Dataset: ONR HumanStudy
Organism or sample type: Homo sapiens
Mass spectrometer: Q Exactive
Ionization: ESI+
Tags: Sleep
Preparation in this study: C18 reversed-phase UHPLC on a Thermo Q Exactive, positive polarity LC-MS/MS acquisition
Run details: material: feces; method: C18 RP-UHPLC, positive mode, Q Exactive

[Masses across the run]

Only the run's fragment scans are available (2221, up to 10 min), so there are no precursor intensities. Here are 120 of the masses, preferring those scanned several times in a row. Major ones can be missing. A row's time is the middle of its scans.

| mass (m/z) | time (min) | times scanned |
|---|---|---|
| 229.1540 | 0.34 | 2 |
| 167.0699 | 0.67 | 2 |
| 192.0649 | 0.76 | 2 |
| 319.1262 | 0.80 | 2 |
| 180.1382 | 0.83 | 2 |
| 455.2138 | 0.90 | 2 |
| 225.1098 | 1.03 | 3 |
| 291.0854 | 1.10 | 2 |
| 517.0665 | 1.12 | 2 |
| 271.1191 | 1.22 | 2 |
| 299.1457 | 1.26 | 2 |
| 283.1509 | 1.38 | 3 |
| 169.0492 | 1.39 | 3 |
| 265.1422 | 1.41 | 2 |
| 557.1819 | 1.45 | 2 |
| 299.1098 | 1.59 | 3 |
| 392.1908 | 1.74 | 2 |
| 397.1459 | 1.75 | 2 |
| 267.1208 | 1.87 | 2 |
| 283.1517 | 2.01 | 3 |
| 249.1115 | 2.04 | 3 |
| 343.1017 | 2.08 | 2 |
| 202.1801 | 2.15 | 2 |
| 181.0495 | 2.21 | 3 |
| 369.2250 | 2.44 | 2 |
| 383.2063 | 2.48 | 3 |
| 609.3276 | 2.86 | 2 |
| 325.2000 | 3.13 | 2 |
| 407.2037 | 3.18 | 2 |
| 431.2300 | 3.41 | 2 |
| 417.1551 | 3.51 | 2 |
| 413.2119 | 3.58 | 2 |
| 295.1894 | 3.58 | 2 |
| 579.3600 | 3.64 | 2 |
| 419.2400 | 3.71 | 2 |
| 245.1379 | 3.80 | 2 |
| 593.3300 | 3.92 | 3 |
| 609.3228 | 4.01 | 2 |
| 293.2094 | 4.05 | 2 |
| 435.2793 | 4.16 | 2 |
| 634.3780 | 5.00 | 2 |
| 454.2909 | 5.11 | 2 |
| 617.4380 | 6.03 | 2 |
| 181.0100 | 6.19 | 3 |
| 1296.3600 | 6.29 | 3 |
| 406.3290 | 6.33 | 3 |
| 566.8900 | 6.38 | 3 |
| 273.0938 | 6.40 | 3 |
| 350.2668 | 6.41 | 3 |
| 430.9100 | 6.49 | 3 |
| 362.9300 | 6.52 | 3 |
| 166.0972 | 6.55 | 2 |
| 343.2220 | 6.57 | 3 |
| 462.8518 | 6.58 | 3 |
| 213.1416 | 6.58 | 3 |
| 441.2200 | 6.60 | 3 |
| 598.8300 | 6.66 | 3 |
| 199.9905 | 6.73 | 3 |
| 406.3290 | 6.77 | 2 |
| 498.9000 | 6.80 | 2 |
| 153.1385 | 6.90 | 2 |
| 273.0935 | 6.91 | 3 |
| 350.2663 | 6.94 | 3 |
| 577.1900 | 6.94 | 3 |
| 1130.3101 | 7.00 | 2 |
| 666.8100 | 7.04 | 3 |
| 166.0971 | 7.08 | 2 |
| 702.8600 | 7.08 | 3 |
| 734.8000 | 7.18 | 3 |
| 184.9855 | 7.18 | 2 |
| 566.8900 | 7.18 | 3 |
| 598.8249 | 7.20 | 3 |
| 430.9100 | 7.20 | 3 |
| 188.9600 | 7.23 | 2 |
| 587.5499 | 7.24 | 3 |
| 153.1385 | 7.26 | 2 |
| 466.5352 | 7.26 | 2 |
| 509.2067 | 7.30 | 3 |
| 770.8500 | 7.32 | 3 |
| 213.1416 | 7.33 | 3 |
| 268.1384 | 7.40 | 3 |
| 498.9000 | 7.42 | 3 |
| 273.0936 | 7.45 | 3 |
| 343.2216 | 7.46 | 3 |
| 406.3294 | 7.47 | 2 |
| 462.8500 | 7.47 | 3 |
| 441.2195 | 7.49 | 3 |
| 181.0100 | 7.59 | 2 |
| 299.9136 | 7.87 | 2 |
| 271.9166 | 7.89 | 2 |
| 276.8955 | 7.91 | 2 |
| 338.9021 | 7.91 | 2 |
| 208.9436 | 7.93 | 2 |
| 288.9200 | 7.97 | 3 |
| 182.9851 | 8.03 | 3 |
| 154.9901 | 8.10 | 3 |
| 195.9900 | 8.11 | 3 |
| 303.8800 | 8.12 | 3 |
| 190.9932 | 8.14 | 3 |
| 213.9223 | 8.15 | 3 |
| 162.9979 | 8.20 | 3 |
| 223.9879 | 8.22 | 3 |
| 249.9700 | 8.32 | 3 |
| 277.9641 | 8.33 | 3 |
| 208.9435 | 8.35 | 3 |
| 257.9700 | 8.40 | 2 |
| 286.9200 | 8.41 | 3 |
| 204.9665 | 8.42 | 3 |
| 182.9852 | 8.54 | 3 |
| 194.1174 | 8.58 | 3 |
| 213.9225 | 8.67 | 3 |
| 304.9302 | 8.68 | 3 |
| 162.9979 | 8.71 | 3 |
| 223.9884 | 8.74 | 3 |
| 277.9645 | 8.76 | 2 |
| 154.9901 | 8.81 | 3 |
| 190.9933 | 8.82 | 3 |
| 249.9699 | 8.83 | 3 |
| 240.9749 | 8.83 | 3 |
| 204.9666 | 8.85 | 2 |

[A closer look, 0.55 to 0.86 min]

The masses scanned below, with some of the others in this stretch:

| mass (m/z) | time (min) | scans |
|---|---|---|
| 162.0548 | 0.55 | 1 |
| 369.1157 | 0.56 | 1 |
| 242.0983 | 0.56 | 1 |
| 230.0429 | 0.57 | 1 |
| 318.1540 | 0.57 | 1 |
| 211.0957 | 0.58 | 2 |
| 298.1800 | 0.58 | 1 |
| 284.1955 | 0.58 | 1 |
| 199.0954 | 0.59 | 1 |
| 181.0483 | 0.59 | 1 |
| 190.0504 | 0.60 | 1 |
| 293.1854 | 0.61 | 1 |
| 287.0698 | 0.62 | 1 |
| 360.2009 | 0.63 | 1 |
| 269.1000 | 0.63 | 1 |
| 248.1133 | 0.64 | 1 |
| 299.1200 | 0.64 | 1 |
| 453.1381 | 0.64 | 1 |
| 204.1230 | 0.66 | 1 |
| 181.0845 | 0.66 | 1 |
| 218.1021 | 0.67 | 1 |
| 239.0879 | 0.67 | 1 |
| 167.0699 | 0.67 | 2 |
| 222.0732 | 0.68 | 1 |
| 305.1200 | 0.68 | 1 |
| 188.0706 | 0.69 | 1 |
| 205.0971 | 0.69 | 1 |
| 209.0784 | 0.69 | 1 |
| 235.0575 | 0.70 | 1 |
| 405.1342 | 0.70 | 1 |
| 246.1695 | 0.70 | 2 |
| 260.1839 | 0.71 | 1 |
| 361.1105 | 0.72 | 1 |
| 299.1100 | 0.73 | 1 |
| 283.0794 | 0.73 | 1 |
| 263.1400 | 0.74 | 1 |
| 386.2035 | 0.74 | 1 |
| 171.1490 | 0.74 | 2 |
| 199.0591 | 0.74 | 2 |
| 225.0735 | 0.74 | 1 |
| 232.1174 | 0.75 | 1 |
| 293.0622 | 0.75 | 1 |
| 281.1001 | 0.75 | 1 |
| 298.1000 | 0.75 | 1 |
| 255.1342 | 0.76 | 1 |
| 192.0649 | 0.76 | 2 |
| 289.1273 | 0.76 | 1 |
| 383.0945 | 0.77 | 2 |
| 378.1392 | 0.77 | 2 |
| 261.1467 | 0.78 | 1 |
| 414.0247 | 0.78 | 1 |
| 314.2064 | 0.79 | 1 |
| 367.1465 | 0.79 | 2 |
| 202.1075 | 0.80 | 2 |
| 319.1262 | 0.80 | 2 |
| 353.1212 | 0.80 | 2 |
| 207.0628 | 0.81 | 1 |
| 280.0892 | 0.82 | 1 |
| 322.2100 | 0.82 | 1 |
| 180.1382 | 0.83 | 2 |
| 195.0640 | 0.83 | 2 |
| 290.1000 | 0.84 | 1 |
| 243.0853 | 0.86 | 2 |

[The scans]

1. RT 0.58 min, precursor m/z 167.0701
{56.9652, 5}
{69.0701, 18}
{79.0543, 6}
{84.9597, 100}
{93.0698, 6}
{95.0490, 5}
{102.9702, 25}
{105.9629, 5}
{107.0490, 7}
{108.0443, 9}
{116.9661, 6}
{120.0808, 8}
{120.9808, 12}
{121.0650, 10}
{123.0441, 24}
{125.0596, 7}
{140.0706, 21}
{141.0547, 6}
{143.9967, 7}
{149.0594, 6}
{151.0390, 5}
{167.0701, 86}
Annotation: Tentative composition C9H11O3+. A better scan would help confirm this. Some main peaks are unassigned, so the spectrum may be mixed.

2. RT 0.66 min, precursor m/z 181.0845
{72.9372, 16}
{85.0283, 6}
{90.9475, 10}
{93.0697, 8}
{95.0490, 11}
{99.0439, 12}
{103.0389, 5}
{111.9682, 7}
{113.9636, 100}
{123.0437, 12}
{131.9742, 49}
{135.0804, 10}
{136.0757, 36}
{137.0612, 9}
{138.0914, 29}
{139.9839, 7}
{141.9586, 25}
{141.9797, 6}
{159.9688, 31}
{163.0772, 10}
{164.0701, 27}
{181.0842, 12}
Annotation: Tentative composition C10H13O3+. A better scan would help confirm this. Some main peaks are unassigned, so the spectrum may be mixed.

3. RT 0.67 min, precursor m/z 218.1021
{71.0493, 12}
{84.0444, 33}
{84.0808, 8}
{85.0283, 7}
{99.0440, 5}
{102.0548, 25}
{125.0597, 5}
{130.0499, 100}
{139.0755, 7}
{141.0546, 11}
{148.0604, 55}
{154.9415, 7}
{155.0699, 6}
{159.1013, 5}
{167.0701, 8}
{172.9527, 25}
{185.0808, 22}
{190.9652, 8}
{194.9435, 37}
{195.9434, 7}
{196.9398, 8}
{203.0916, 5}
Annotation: Composition C9H16NO5+; not identified further. Another ion of the same compound would help confirm this. Estimated probability 0.94.
Assigned peaks:
- 159.1013 = C8H15O3+ (loss of CHNO2)
- 155.0699 = C8H11O3+ (loss of CH5NO2)
- 148.0604 = C5H10NO4+ (loss of C4H6O)
- 141.0546 = C7H9O3+ (loss of C2H7NO2)
- 139.0755 = C8H11O2+ (loss of CH5NO3)
- 130.0499 = C5H8NO3+ (loss of C4H8O2)
- 125.0597 = C7H9O2+ (loss of C2H7NO3)
- 102.0548 = C4H8NO2+
- 99.0440 = C5H7O2+
- 85.0283 = C4H5O2+
- 84.0808 = C5H10N+
- 84.0444 = C4H6NO+
- 71.0493 = C4H7O+

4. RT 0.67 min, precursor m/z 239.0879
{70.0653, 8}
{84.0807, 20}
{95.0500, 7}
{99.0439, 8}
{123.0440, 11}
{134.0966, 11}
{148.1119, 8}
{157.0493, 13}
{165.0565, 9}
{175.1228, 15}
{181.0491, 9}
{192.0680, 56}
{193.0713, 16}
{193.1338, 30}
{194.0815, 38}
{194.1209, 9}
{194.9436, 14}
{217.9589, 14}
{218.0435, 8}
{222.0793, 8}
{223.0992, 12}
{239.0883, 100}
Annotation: Low-mass fragments fit 95.0500 C6H7O+.

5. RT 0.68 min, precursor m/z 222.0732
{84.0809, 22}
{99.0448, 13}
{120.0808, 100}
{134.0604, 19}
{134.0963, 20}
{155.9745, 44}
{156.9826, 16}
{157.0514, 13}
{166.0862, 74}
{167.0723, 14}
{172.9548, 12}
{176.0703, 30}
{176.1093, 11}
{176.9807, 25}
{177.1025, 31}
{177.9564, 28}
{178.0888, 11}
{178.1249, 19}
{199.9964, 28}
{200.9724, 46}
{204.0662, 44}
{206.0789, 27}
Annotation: Tentative composition C9H13NNaO4+.

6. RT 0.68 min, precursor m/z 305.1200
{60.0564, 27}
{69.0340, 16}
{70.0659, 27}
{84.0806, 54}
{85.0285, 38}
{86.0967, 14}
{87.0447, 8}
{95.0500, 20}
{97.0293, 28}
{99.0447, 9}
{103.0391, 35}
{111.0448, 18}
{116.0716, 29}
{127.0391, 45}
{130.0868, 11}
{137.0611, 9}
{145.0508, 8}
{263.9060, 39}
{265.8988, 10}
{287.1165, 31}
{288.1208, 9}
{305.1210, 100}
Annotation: Low-mass fragments fit 111.0448 C6H7O2+, 103.0391 C4H7O3+, 99.0447 C5H7O2+, 97.0293 C5H5O2+, 95.0500 C6H7O+, 87.0447 C4H7O2+, 86.0967 C5H12N+, 85.0285 C4H5O2+, 84.0806 C5H10N+, 70.0659 C4H8N+, 69.0340 C4H5O+.

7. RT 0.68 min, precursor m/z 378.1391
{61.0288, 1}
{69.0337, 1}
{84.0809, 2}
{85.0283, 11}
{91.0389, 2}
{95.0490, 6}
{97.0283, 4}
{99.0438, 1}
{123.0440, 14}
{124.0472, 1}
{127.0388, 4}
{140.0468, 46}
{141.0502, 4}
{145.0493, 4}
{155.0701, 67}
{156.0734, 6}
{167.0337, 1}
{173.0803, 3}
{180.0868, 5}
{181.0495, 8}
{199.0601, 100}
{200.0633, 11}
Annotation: [M+NH4]+ of C15H20O10: Glucosyringic acid, COc1cc(C(=O)O)cc(OC)c1OC1OC(CO)C(O)C(O)C1O, or an isomer much like it. Estimated probability 0.94. Class: Tannins.
Assigned peaks:
- 199.0601 = C9H11O5+
- 181.0495 = C9H9O4+
- 180.0868 = C6H14NO5+
- 155.0701 = C8H11O3+
- 140.0468 = C7H8O3+•
- 127.0388 = C6H7O3+
- 123.0440 = C7H7O2+
- 95.0490 = C6H7O+
- 85.0283 = C4H5O2+
Structure candidates for C15H20O10 [M+NH4]+, most likely first:
- Glucosyringic acid, COc1cc(C(=O)O)cc(OC)c1OC1OC(CO)C(O)C(O)C1O (0.40)
- Benzoic acid + 1O, 2MeO, O-Hex, COc1cc(C(=O)OC2OC(CO)C(O)C(O)C2O)cc(OC)c1O (0.12)
- none of these (0.48)

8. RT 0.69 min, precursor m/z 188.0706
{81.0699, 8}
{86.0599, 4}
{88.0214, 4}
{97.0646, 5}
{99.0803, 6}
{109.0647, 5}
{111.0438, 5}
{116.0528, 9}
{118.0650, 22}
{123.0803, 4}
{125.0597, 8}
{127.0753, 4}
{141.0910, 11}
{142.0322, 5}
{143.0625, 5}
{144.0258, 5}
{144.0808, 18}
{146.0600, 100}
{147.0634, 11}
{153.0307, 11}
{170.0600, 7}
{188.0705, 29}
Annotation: Composition C11H10NO2+; not identified further. Estimated probability 1.00.
Assigned peaks:
- 188.0705 = precursor
- 170.0600 = C11H8NO+ (loss of H2O)
- 146.0600 = C9H8NO+ (loss of C2H2O)
- 144.0808 = C10H10N+ (loss of CO2)
- 118.0650 = C8H8N+ (loss of C3H2O2)
- 111.0438 = C6H7O2+ (loss of C5H3N)

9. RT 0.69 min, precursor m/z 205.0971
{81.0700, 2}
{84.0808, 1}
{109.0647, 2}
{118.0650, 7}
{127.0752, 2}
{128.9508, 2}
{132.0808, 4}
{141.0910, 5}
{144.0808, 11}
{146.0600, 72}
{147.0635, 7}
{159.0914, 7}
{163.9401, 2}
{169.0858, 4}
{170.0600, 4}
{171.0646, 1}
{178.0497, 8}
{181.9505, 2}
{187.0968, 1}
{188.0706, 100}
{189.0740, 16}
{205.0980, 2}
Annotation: Neutral formula C11H12N2O2 ([M+H]+); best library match Tryptophan, SMILES NC(Cc1c[nH]c2ccccc12)C(=O)O. Alternative with the same formula: O=C(O)CNCc1c[nH]c2ccccc12.
Assigned peaks:
- 205.0980 = precursor
- 188.0706 = C11H10NO2+ (loss of NH3)
- 170.0600 = C11H8NO+ (loss of H2O + NH3)
- 159.0914 = C10H11N2+ (loss of CH2O2)
- 146.0600 = C9H8NO+ (loss of C2H5NO)
- 144.0808 = C10H10N+ (loss of CH3NO2)
- 132.0808 = C9H10N+ (loss of C2H3NO2)
- 118.0650 = C8H8N+ (loss of C3H5NO2)

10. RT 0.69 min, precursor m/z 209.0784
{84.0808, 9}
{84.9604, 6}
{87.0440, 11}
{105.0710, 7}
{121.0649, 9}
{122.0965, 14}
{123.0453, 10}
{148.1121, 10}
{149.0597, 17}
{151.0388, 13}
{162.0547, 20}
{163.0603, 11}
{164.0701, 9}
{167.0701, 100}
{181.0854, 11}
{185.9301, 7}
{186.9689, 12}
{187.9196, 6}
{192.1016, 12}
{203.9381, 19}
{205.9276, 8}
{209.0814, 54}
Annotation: Low-mass fragments fit 87.0440 C4H7O2+.

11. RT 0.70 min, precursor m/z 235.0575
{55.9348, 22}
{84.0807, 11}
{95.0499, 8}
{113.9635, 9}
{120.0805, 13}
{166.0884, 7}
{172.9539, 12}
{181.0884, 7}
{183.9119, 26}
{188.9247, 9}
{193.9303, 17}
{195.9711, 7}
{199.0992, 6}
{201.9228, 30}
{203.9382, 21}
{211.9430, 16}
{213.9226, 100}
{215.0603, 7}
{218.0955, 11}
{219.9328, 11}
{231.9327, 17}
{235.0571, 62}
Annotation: Reads as inorganic or metal-containing ion. A better scan would help confirm this. Estimated probability 0.78.

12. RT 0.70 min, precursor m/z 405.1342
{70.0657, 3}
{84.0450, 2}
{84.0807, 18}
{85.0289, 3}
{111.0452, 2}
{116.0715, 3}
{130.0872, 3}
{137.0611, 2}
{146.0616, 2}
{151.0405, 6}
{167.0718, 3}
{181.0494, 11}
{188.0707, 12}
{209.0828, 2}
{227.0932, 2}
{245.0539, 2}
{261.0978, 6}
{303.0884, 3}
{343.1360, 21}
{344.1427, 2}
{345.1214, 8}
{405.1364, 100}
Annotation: Low-mass fragments fit 130.0872 C6H12NO2+, 116.0715 C5H10NO2+, 111.0452 C6H7O2+, 85.0289 C4H5O2+, 84.0807 C5H10N+, 84.0450 C4H6NO+, 70.0657 C4H8N+.

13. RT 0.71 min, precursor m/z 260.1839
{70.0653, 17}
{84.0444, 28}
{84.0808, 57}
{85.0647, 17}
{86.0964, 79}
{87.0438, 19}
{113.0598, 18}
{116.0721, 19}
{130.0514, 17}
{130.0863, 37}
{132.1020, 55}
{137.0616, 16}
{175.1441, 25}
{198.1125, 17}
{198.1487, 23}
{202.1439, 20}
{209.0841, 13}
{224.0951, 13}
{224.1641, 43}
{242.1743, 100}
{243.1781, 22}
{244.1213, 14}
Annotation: Losses from the precursor: H2O to 242.1743, 2 H2O to 224.1641. Formula candidates: C13H26NO4+, score 0.83. If right, neutral C13H25NO4, [M+H]+. Under C13H26NO4+: peaks explained: 242.1743 C13H24NO3+, 224.1641 C13H22NO2+, 202.1439 C10H20NO3+, 198.1487 C11H20NO2+, 198.1125 C10H16NO3+, 132.1020 C6H14NO2+, 130.0863 C6H12NO2+, 113.0598 C6H9O2+, 87.0438 C4H7O2+, 86.0964 C5H12N+, 85.0647 C5H9O+, 84.0808 C5H10N+, 84.0444 C4H6NO+, 70.0653 C4H8N+.

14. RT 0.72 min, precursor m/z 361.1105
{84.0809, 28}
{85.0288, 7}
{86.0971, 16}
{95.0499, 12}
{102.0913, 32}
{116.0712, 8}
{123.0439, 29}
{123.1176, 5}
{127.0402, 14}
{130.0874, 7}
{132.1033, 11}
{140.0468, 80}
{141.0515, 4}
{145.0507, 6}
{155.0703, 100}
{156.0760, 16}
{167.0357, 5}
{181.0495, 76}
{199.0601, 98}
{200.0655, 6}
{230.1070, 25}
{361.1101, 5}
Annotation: Appears at about the same time as scan 7, and together they fit one molecule, C15H20O10, as [M+NH4]+ there and [M+H]+ here. Going by this scan only: Low-mass fragments fit 130.0874 C6H12NO2+, 116.0712 C5H10NO2+, 95.0499 C6H7O+, 86.0971 C5H12N+, 85.0288 C4H5O2+, 84.0809 C5H10N+.

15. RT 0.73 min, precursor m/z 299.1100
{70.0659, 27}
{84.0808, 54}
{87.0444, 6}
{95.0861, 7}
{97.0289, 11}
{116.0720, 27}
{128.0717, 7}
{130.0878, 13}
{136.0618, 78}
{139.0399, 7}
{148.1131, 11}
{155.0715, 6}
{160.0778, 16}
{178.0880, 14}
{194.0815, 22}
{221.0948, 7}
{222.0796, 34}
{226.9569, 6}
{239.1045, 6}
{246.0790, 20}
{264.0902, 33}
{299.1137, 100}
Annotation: Low-mass fragments fit 97.0289 C5H5O2+, 95.0861 C7H11+, 87.0444 C4H7O2+, 84.0808 C5H10N+, 70.0659 C4H8N+.

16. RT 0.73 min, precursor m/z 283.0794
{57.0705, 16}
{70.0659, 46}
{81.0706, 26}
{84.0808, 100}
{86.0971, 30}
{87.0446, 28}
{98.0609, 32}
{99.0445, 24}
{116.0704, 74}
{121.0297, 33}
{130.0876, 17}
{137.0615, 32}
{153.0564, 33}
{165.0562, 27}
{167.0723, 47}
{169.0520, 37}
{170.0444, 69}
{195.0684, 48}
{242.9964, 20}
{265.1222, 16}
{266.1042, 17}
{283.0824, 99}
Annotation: Low-mass fragments fit 116.0704 C5H10NO2+, 98.0609 C5H8NO+, 87.0446 C4H7O2+, 81.0706 C6H9+, 70.0659 C4H8N+, 57.0705 C4H9+.

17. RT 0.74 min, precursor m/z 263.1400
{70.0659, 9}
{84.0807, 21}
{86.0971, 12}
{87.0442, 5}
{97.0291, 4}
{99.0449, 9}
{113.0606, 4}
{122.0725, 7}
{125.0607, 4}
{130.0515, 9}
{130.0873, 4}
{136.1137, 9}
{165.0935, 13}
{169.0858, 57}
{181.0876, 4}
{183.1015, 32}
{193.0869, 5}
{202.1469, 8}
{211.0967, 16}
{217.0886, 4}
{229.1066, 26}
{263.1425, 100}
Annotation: Tentative composition C11H23N2O3S+. This spectrum alone may not be enough to confirm it. Estimated probability 0.72.
Assigned peaks:
- 263.1425 = precursor
- 217.0886 = C10H17O3S+ (loss of CH6N2)
- 183.1015 = C10H15O3+
- 169.0858 = C9H13O3+
- 165.0935 = C7H17O2S+ (loss of C4H6N2O)
- 130.0873 = C6H12NO2+
- 125.0607 = C7H9O2+
- 122.0725 = C8H10O+•
- 113.0606 = C6H9O2+
- 99.0449 = C5H7O2+
- 97.0291 = C5H5O2+
- 87.0442 = C4H7O2+
- 86.0971 = C5H12N+
- 84.0807 = C5H10N+
- 70.0659 = C4H8N+
Structure candidates for C11H22N2O3S [M+H]+, most likely first:
- Leu-met, CSCCC(NC(=O)C(N)CC(C)C)C(=O)O (0.27)
- H-Ile-Met-OH, CCC(C)C(N)C(=O)NC(CCSC)C(=O)O (0.05)
- none of these (0.68)

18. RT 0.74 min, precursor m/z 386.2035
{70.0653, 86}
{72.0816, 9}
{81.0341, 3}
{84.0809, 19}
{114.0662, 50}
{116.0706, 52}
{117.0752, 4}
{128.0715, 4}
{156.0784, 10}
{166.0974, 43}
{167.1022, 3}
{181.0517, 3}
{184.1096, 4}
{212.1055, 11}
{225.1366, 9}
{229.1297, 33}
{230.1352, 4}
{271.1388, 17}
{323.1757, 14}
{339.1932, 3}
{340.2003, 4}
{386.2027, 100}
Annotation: Tentative composition C16H28N5O6+. A better scan would help confirm this. Estimated probability 0.67.
Assigned peaks:
- 386.2027 = precursor
- 340.2003 = C15H26N5O4+ (loss of CH2O2)
- 271.1388 = C11H19N4O4+
- 229.1297 = C9H17N4O3+
- 225.1366 = C12H19NO3+•
- 166.0974 = C8H12N3O+
- 128.0715 = C6H10NO2+
- 116.0706 = C5H10NO2+
- 114.0662 = C4H8N3O+
- 84.0809 = C5H10N+
- 72.0816 = C4H10N+
- 70.0653 = C4H8N+

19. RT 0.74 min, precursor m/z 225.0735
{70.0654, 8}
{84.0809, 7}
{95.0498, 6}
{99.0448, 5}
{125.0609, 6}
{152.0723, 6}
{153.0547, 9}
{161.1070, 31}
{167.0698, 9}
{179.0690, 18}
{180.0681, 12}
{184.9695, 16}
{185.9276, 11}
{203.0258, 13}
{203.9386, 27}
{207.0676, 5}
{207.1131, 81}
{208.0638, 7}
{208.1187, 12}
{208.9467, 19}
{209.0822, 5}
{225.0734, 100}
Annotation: Losses from the precursor: CH2O2 to 179.0690. Low-mass fragments fit 125.0609 C7H9O2+, 99.0448 C5H7O2+, 95.0498 C6H7O+, 70.0654 C4H8N+.

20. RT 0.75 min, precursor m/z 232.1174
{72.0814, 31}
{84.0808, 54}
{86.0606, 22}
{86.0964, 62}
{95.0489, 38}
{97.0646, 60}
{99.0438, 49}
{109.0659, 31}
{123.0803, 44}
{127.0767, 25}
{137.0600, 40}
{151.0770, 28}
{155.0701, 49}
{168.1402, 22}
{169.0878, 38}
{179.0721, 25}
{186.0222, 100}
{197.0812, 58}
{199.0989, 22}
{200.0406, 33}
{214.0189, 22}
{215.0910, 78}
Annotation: Composition C10H18NO5+; not identified further. Estimated probability 0.99.
Assigned peaks:
- 215.0910 = C10H15O5+ (loss of NH3)
- 197.0812 = C10H13O4+ (loss of H2O + NH3)
- 155.0701 = C8H11O3+ (loss of C2H7NO2)
- 137.0600 = C8H9O2+
- 109.0659 = C7H9O+
- 99.0438 = C5H7O2+
- 97.0646 = C6H9O+
- 95.0489 = C6H7O+

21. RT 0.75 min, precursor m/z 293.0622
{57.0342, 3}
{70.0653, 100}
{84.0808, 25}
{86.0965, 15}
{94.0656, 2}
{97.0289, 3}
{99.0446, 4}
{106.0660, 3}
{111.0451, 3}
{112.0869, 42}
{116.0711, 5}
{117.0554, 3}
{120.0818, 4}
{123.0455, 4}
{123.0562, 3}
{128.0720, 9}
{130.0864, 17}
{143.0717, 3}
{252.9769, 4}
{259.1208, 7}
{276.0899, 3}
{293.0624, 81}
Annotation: Low-mass fragments fit 86.0965 C5H12N+, 84.0808 C5H10N+, 70.0653 C4H8N+.

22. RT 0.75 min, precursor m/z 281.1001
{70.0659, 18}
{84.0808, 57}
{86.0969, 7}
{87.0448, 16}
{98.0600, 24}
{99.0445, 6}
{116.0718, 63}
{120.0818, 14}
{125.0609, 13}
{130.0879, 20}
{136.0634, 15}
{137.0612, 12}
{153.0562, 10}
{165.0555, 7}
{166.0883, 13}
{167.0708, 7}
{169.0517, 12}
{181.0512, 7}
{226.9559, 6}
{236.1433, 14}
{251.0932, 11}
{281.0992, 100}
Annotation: Low-mass fragments fit 120.0818 C8H10N+, 99.0445 C5H7O2+, 87.0448 C4H7O2+, 86.0969 C5H12N+, 84.0808 C5H10N+, 70.0659 C4H8N+.

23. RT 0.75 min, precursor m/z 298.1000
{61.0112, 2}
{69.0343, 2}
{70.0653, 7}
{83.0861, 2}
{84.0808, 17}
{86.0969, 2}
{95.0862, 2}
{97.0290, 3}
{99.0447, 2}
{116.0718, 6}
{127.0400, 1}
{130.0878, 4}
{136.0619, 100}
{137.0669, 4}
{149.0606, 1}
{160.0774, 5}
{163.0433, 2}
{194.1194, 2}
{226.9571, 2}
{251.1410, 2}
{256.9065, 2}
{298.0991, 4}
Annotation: Low-mass fragments fit 84.0808 C5H10N+, 70.0653 C4H8N+.

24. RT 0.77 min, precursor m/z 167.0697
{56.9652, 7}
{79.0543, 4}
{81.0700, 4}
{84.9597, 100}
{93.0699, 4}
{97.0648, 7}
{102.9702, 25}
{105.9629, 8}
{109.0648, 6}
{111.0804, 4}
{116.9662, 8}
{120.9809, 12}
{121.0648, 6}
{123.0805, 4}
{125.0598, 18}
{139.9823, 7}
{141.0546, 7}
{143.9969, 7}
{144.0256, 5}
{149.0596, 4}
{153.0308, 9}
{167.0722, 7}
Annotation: Composition C9H11O3+; not identified further. Some main peaks are unassigned, so the spectrum may be mixed.

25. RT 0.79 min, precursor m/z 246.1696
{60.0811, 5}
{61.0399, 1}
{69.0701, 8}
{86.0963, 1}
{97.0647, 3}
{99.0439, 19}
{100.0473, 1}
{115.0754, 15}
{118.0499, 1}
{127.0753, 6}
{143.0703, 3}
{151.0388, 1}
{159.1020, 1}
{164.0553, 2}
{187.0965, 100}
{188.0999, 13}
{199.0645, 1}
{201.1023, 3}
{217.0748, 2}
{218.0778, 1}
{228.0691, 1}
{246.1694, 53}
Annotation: C12H24NO4+; most likely C12H24NO4 as [M]+. No structure assigned. Estimated probability 0.87. Class: Organonitrogen compounds.
Assigned peaks:
- 246.1694 = precursor
- 187.0965 = C9H15O4+ (loss of C3H9N)
- 127.0753 = C7H11O2+
- 115.0754 = C6H11O2+
- 99.0439 = C5H7O2+
- 69.0701 = C5H9+
- 60.0811 = C3H10N+

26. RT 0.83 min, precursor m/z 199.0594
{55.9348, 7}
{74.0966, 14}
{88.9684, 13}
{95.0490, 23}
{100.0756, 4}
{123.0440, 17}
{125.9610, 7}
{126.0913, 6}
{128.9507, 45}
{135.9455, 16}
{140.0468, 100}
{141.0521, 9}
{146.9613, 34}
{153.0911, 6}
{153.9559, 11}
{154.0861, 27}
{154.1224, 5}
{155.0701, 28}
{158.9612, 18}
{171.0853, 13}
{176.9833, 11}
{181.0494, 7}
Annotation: [M+H]+ of C9H10O5; a weak lead is Syringic acid, COc1cc(C(=O)O)cc(OC)c1O or something close to it. Some main peaks are unassigned, so the spectrum may be mixed.

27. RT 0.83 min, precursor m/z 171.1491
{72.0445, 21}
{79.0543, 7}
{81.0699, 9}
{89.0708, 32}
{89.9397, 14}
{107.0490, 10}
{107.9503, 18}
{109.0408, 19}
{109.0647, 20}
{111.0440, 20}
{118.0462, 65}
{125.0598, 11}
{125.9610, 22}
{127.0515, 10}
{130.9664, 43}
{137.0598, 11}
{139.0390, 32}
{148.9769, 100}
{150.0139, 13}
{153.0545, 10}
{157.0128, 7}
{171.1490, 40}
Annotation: Composition C9H19N2O+; not identified further. A better scan would help confirm this. Some main peaks are unassigned, so the spectrum may be mixed.

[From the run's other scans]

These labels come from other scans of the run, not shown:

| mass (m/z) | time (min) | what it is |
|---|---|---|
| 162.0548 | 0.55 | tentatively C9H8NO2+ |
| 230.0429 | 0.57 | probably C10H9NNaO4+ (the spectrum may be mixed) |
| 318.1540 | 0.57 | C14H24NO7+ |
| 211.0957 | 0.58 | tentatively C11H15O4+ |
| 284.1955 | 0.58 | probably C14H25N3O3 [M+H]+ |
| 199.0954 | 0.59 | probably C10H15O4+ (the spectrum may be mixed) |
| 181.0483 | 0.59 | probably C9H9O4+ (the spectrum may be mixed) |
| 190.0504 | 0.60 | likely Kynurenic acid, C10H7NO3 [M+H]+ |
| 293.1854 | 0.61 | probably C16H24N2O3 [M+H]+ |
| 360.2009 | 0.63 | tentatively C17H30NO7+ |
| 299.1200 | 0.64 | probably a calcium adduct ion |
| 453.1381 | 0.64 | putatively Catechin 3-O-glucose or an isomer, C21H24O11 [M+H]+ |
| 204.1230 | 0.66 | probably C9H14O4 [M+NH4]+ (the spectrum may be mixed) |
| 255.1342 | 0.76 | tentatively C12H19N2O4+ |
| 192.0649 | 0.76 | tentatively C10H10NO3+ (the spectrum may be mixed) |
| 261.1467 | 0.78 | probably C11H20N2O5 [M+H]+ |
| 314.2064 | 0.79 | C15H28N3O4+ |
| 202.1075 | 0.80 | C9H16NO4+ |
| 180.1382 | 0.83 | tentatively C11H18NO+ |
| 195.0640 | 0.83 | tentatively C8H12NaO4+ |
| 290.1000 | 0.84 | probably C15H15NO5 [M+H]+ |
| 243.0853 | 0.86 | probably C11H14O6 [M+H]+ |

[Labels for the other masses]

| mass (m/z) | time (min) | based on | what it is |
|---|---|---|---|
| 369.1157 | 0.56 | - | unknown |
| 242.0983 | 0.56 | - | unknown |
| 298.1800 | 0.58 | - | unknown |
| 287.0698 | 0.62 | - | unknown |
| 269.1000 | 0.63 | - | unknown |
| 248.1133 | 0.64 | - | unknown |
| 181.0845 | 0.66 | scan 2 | tentatively C10H13O3+ (the spectrum may be mixed) |
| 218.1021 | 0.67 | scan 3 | probably C9H16NO5+ |
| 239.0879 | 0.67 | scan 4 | unknown |
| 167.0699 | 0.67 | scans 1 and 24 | tentatively C9H11O3+ (the spectrum may be mixed) |
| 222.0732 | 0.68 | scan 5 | tentatively C9H13NNaO4+ |
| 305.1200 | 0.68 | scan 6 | unknown |
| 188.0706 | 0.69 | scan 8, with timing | probably [M+H-NH3]+ of the molecule that gives 205.0971 (putatively Tryptophan or an isomer) |
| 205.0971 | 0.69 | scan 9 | putatively Tryptophan or an isomer, C11H12N2O2 [M+H]+ |
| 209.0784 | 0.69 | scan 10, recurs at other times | unknown (perhaps background, or a peak's tail) |
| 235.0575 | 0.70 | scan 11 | probably an inorganic or metal-containing ion |
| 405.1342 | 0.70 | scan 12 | unknown |
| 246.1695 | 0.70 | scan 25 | probably C12H24NO4 [M]+ |
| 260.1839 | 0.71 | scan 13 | unknown |
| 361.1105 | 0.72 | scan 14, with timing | probably [M+H]+ of the molecule that gives 378.1392 (Glucosyringic acid or an isomer) |
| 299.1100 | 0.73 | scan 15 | unknown |
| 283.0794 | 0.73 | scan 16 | unknown |
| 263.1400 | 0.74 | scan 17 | tentatively C11H23N2O3S+ |
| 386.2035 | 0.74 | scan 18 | tentatively C16H28N5O6+ |
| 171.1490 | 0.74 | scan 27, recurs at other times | probably C9H19N2O+ (the spectrum may be mixed) (perhaps background, or a peak's tail) |
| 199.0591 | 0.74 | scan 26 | tentatively Syringic acid or an isomer, C9H10O5 [M+H]+ (the spectrum may be mixed) |
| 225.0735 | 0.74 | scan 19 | unknown |
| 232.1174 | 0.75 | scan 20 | C10H18NO5+ |
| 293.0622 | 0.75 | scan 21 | unknown |
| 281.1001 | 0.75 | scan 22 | unknown |
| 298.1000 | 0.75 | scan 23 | unknown |
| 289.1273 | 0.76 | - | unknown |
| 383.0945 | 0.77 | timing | probably [M+Na]+ of the molecule that gives 378.1392 (Glucosyringic acid or an isomer) |
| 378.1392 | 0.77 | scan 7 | Glucosyringic acid or an isomer, C15H20O10 [M+NH4]+ |
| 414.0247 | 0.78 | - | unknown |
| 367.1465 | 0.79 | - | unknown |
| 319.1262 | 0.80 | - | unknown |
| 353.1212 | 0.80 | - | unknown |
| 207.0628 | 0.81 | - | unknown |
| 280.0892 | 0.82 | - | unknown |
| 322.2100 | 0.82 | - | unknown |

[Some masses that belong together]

- At 0.69 min, 2 masses probably come from one molecule, putatively Tryptophan or an isomer (C11H12N2O2): 205.0971 [M+H]+ and 188.0706 [M+H-NH3]+.
- At 0.77 min, 3 masses probably come from one molecule, Glucosyringic acid or an isomer (C15H20O10): 378.1392 [M+NH4]+, 361.1105 [M+H]+ and 383.0945 [M+Na]+.